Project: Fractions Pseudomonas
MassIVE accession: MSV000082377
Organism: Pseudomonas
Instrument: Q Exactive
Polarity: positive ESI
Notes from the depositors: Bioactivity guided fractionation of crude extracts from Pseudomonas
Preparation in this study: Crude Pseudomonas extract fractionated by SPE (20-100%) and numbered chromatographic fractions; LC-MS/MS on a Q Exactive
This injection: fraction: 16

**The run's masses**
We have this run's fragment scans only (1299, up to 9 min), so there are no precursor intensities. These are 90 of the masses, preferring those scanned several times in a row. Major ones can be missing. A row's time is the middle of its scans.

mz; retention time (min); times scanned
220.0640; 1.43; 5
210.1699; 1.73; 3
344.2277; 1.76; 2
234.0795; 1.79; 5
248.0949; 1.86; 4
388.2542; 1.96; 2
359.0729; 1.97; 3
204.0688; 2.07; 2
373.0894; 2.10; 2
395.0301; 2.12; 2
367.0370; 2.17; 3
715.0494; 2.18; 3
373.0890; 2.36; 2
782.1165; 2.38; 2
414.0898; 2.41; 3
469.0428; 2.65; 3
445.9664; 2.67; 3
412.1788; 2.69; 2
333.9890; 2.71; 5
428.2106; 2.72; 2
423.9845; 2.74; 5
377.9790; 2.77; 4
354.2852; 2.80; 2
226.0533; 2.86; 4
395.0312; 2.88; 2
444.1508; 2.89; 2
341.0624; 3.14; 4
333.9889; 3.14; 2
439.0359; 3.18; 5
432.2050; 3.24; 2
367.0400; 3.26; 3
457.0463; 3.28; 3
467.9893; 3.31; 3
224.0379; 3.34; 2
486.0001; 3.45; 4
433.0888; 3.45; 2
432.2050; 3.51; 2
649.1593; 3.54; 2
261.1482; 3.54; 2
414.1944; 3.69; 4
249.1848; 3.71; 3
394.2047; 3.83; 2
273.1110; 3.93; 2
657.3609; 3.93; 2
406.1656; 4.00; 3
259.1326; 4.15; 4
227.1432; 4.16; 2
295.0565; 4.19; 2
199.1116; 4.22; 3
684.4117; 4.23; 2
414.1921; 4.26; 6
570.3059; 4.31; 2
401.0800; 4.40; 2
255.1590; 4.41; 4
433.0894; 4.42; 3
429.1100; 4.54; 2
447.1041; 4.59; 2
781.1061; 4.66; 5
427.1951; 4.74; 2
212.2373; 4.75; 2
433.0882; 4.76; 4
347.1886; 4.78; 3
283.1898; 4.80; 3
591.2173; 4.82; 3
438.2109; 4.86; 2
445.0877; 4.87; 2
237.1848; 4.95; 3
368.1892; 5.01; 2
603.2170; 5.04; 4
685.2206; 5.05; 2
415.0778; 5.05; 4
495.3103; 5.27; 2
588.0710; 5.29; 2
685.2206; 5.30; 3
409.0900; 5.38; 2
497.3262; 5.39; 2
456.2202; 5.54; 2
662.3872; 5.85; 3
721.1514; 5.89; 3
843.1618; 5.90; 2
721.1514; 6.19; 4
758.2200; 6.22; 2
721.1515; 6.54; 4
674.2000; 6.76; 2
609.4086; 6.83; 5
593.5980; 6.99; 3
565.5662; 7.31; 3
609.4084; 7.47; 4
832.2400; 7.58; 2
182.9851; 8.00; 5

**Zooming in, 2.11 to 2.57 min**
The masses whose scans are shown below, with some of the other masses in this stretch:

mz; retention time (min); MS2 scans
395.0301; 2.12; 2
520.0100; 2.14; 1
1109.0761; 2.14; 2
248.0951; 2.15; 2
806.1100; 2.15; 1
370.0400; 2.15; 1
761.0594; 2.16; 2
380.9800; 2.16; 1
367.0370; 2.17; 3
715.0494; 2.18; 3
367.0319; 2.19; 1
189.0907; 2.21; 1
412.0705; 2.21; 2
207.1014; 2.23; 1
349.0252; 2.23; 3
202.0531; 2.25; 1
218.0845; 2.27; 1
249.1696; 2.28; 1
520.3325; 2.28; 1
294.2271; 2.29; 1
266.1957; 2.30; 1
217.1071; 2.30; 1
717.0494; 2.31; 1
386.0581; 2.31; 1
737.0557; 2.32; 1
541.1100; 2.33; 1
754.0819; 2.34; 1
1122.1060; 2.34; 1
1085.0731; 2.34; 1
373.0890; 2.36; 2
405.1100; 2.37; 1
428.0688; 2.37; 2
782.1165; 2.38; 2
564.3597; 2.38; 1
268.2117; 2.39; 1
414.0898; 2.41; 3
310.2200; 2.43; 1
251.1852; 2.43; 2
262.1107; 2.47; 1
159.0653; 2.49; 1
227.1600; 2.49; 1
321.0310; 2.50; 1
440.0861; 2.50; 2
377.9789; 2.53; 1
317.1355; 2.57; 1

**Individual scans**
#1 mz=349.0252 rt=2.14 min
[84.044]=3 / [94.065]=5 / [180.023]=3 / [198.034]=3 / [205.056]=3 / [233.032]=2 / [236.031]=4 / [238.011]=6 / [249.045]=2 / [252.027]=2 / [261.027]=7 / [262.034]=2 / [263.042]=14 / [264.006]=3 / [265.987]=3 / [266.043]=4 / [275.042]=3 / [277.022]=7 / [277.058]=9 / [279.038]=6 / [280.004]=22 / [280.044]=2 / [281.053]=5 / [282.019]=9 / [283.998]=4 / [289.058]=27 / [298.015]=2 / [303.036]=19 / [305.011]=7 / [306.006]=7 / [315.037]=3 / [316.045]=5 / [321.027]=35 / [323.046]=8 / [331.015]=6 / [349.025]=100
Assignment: Losses from the precursor: H2O to 331.015, H2S to 315.037. Fragments with one fitting formula: 94.065 C6H8N+, 84.044 C4H6NO+.

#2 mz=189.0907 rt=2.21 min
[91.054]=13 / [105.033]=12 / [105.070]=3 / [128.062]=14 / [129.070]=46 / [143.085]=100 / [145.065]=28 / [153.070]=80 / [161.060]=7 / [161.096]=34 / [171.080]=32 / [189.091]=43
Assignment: The ion is C12H13O2+. Confidence 1.00.
Peaks: 91.054 C7H7+ (C5H6O2 lost); 105.033 C7H5O+ (C5H8O lost); 128.062 C10H8+•; 129.070 C10H9+ (C2H4O2 lost); 143.085 C11H11+ (CH2O2 lost); 145.065 C10H9O+ (C2H4O lost); 153.070 C12H9+ (2 H2O lost); 161.060 C10H9O2+ (C2H4 lost); 161.096 C11H13O+ (CO lost); 171.080 C12H11O+ (H2O lost); 189.091 precursor

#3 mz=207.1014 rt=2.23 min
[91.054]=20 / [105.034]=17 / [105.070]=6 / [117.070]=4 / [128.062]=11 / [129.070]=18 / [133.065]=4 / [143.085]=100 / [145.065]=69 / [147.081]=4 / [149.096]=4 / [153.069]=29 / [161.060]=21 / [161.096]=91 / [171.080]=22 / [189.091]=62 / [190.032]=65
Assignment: The ion is C12H15O3+. Confidence 0.99.
Peaks: 91.054 C7H7+ (C5H8O3 lost); 105.034 C7H5O+ (C5H10O2 lost); 105.070 C8H9+ (C4H6O3 lost); 128.062 C10H8+•; 129.070 C10H9+ (C2H6O3 lost); 133.065 C9H9O+ (C3H6O2 lost); 143.085 C11H11+ (CH2O2 + H2O lost); 145.065 C10H9O+ (C2H6O2 lost); 153.069 C12H9+ (3 H2O lost); 161.060 C10H9O2+ (C2H6O lost); 161.096 C11H13O+ (CH2O2 lost); 171.080 C12H11O+ (2 H2O lost); 189.091 C12H13O2+ (H2O lost)

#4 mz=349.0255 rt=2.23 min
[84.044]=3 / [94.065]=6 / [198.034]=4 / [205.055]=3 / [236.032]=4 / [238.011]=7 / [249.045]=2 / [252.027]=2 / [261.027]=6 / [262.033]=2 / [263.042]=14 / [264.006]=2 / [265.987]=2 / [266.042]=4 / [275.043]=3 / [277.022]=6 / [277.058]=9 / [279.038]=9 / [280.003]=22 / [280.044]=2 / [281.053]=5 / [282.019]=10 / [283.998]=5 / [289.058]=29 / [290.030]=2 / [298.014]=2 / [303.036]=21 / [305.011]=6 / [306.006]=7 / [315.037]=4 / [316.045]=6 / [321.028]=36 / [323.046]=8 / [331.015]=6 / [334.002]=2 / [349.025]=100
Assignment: Losses from the precursor: H2O to 331.015, H2S to 315.037. Fragments with one fitting formula: 94.065 C6H8N+, 84.044 C4H6NO+.

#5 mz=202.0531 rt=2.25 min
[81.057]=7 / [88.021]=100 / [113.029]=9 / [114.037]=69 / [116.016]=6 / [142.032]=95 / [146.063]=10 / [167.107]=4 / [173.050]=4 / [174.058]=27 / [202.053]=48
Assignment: C8H12NO3S+; most likely C8H11NO3S as [M+H]+. No structure assigned. Confidence 0.73. Likely class: Carboxylic acids and derivatives.
Peaks: 88.021 C3H6NS+ (C5H6O3 lost); 114.037 C5H8NS+ (C3H4O3 lost); 116.016 C4H6NOS+ (C4H6O2 lost); 142.032 C6H8NOS+ (C2H4O2 lost); 146.063 C6H12NOS+ (C2O2 lost); 174.058 C7H12NO2S+ (CO lost); 202.053 precursor

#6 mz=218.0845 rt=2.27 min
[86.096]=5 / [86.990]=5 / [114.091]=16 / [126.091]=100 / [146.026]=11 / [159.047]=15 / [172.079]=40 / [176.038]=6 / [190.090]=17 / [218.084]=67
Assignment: The ion is C9H16NO3S+. Confidence 0.99. Likely class: Carboxylic acids and derivatives.
Peaks: 86.096 C5H12N+ (C4H4O3S lost); 86.990 C3H3OS+ (C6H13NO2 lost); 114.091 C6H12NO+ (C3H4O2S lost); 126.091 C7H12NO+ (C2H4O2S lost); 146.026 C5H8NO2S+ (C4H8O lost); 159.047 C7H11O2S+ (C2H5NO lost); 172.079 C8H14NOS+ (CH2O2 lost); 176.038 C6H10NO3S+ (C3H6 lost); 190.090 C8H16NO2S+ (CO lost); 218.084 precursor

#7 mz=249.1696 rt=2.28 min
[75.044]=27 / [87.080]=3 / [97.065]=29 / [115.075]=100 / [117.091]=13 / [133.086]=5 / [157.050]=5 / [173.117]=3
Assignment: C12H25O5+; most likely C12H24O5 as [M+H]+. No structure assigned. Confidence 0.98.
Peaks: 75.044 C3H7O2+ (C9H18O3 lost); 97.065 C6H9O+; 115.075 C6H11O2+ (C6H14O3 lost); 117.091 C6H13O2+ (C6H12O3 lost); 133.086 C6H13O3+ (C6H12O2 lost)

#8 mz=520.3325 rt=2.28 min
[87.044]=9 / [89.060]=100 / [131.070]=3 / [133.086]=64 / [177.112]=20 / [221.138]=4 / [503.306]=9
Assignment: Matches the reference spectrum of undecaethylene glycol. Formula C22H46O12, ion [M+NH4]+, structure OCCOCCOCCOCCOCCOCCOCCOCCOCCOCCOCCO. A positional isomer or stereoisomer could give the same spectrum. Class: Organooxygen compounds.
Peaks: 87.044 C4H7O2+; 89.060 C4H9O2+ (piece *CCOCCO); 131.070 C6H11O3+; 133.086 C6H13O3+ (piece *CCOCCOCCO); 177.112 C8H17O4+ (piece *CCOCCOCCOCCO); 221.138 C10H21O5+ (piece *CCOCCOCCOCCOCCO); 503.306 C22H47O12+ (NH3 lost)

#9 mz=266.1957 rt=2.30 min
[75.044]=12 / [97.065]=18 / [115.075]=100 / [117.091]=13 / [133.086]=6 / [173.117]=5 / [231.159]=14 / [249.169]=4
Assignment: Appears at about the same time as scan 7, and together they fit one molecule, C12H24O5, as [M+H]+ there and [M+NH4]+ here. That would make the ion C12H28NO5+.
Peaks: 75.044 C3H7O2+ (C9H21NO3 lost); 97.065 C6H9O+; 115.075 C6H11O2+; 117.091 C6H13O2+ (C6H15NO3 lost); 133.086 C6H13O3+ (C6H15NO2 lost); 173.117 C9H17O3+; 231.159 C12H23O4+ (H2O + NH3 lost)

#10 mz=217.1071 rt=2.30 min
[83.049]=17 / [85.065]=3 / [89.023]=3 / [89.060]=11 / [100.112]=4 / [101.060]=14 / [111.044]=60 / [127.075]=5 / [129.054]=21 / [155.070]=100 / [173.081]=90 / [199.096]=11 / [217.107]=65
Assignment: The ion is C10H17O5+. Confidence 0.99.
Peaks: 83.049 C5H7O+ (C5H10O4 lost); 89.060 C4H9O2+ (C6H8O3 lost); 101.060 C5H9O2+ (C5H8O3 lost); 111.044 C6H7O2+ (C4H10O3 lost); 127.075 C7H11O2+ (C3H6O3 lost); 129.054 C6H9O3+ (C4H8O2 lost); 155.070 C8H11O3+ (C2H6O2 lost); 173.081 C8H13O4+ (C2H4O lost); 199.096 C10H15O4+ (H2O lost); 217.107 precursor

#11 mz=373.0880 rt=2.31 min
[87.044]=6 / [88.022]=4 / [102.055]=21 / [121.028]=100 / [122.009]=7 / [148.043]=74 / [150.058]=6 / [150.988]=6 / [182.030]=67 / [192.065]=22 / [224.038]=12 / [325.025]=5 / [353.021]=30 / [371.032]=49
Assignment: Fragments with one fitting formula: 102.055 C4H8NO2+, 87.044 C4H7O2+. Candidate ion formulas, none certain: C15H21N2O5S2+, score 0.24.

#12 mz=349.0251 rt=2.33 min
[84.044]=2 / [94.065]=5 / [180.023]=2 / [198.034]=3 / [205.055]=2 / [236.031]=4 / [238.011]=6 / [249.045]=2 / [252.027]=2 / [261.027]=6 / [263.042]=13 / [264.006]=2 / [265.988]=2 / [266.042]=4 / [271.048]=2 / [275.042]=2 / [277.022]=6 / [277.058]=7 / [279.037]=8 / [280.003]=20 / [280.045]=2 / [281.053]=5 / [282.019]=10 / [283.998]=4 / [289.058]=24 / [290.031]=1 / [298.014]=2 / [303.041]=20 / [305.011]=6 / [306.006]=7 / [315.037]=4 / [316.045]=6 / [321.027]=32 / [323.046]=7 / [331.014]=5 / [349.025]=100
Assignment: Losses from the precursor: H2O to 331.014, H2S to 315.037. Fragments with one fitting formula: 94.065 C6H8N+, 84.044 C4H6NO+.

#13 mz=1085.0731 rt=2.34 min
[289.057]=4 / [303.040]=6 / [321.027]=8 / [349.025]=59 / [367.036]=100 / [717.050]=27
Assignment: Ion formula probably C48H29O30+.

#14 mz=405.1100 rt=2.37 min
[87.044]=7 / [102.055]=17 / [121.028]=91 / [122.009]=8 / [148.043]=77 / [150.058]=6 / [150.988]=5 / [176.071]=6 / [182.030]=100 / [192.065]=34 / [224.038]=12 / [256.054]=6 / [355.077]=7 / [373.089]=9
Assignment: Fragments with one fitting formula: 102.055 C4H8NO2+, 87.044 C4H7O2+.

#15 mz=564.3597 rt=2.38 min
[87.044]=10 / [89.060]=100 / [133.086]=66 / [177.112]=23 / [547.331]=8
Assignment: Level 2: dodecaethylene glycol | C24H50O13 | [M+NH4]+ | OCCOCCOCCOCCOCCOCCOCCOCCOCCOCCOCCOCCO. Compound class: Organooxygen compounds.
Peaks: 87.044 C4H7O2+; 89.060 C4H9O2+ (piece *CCOCCO); 133.086 C6H13O3+ (piece *CCOCCOCCO); 177.112 C8H17O4+ (piece *CCOCCOCCOCCO); 547.331 C24H51O13+ (NH3 lost)

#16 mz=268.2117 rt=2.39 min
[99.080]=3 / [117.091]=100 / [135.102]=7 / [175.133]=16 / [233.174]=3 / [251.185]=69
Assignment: C12H30NO5+; most likely C12H26O5 as [M+NH4]+. No structure assigned. Confidence 0.99. Likely class: Organooxygen compounds.
Peaks: 117.091 C6H13O2+; 135.102 C6H15O3+ (C6H15NO2 lost); 175.133 C9H19O3+; 251.185 C12H27O5+ (NH3 lost)
Chance of each structure for C12H26O5 [M+NH4]+: 3-[3-[3-(3-hydroxypropoxy)propoxy]propoxy]propan-1-ol, OCCCOCCCOCCCOCCCO, p=0.22; CC(O)COCC(C)OC(C)COCC(C)O, p=0.10; CC(O)COC(C)COCC(C)OCC(C)O, p=0.03; something else, p=0.65

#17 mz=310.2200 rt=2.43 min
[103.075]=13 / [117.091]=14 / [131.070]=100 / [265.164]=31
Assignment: Fragments with one fitting formula: 103.075 C5H11O2+.

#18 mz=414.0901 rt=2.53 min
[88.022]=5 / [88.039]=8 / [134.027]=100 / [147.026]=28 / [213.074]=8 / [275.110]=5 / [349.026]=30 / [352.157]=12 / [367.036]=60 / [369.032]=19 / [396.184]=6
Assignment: Losses from the precursor: C2H7N to 369.032. Fragments with one fitting formula: 88.039 C3H6NO2+.

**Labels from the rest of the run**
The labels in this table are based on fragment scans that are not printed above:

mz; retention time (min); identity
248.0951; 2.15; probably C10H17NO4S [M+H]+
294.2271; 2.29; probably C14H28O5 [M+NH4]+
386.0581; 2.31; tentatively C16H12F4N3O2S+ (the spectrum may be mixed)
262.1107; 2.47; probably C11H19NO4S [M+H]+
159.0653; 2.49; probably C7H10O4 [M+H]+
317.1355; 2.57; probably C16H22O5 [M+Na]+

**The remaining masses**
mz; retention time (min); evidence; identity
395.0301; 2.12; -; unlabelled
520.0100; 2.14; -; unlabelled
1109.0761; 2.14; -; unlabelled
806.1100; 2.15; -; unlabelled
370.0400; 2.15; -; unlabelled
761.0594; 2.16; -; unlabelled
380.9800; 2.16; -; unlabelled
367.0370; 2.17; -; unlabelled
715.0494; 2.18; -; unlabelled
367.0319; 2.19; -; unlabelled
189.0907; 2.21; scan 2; C12H13O2+
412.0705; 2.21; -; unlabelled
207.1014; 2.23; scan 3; C12H15O3+
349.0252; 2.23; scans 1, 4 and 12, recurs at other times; unlabelled (perhaps background, or a peak's tail)
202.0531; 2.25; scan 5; probably C8H11NO3S [M+H]+
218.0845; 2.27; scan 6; C9H16NO3S+
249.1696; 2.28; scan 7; probably C12H24O5 [M+H]+
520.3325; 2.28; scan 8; putatively undecaethylene glycol, C22H46O12 [M+NH4]+, usually a lab contaminant
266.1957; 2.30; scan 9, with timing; probably [M+NH4]+ of the molecule that gives 249.1696 (C12H24O5)
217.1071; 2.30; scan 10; C10H17O5+
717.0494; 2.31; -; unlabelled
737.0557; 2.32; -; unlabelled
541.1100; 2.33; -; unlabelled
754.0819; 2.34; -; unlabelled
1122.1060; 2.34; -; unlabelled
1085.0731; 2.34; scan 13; tentatively C48H29O30+
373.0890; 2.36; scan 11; unlabelled
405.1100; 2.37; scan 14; unlabelled
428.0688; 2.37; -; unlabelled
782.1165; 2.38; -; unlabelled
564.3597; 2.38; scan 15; putatively dodecaethylene glycol, C24H50O13 [M+NH4]+, usually a lab contaminant
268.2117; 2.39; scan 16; probably C12H26O5 [M+NH4]+
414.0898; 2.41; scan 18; unlabelled
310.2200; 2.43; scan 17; unlabelled
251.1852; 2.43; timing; probably [M+H]+ of the molecule that gives 268.2117 (C12H26O5)
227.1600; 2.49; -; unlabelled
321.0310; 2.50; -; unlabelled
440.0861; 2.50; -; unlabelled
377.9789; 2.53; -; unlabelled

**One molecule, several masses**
- At 2.28 min, 2 masses probably come from one molecule, C12H24O5: 249.1696 [M+H]+ and 266.1957 [M+NH4]+.
- At 2.39 min, 2 masses probably come from one molecule, C12H26O5: 268.2117 [M+NH4]+ and 251.1852 [M+H]+.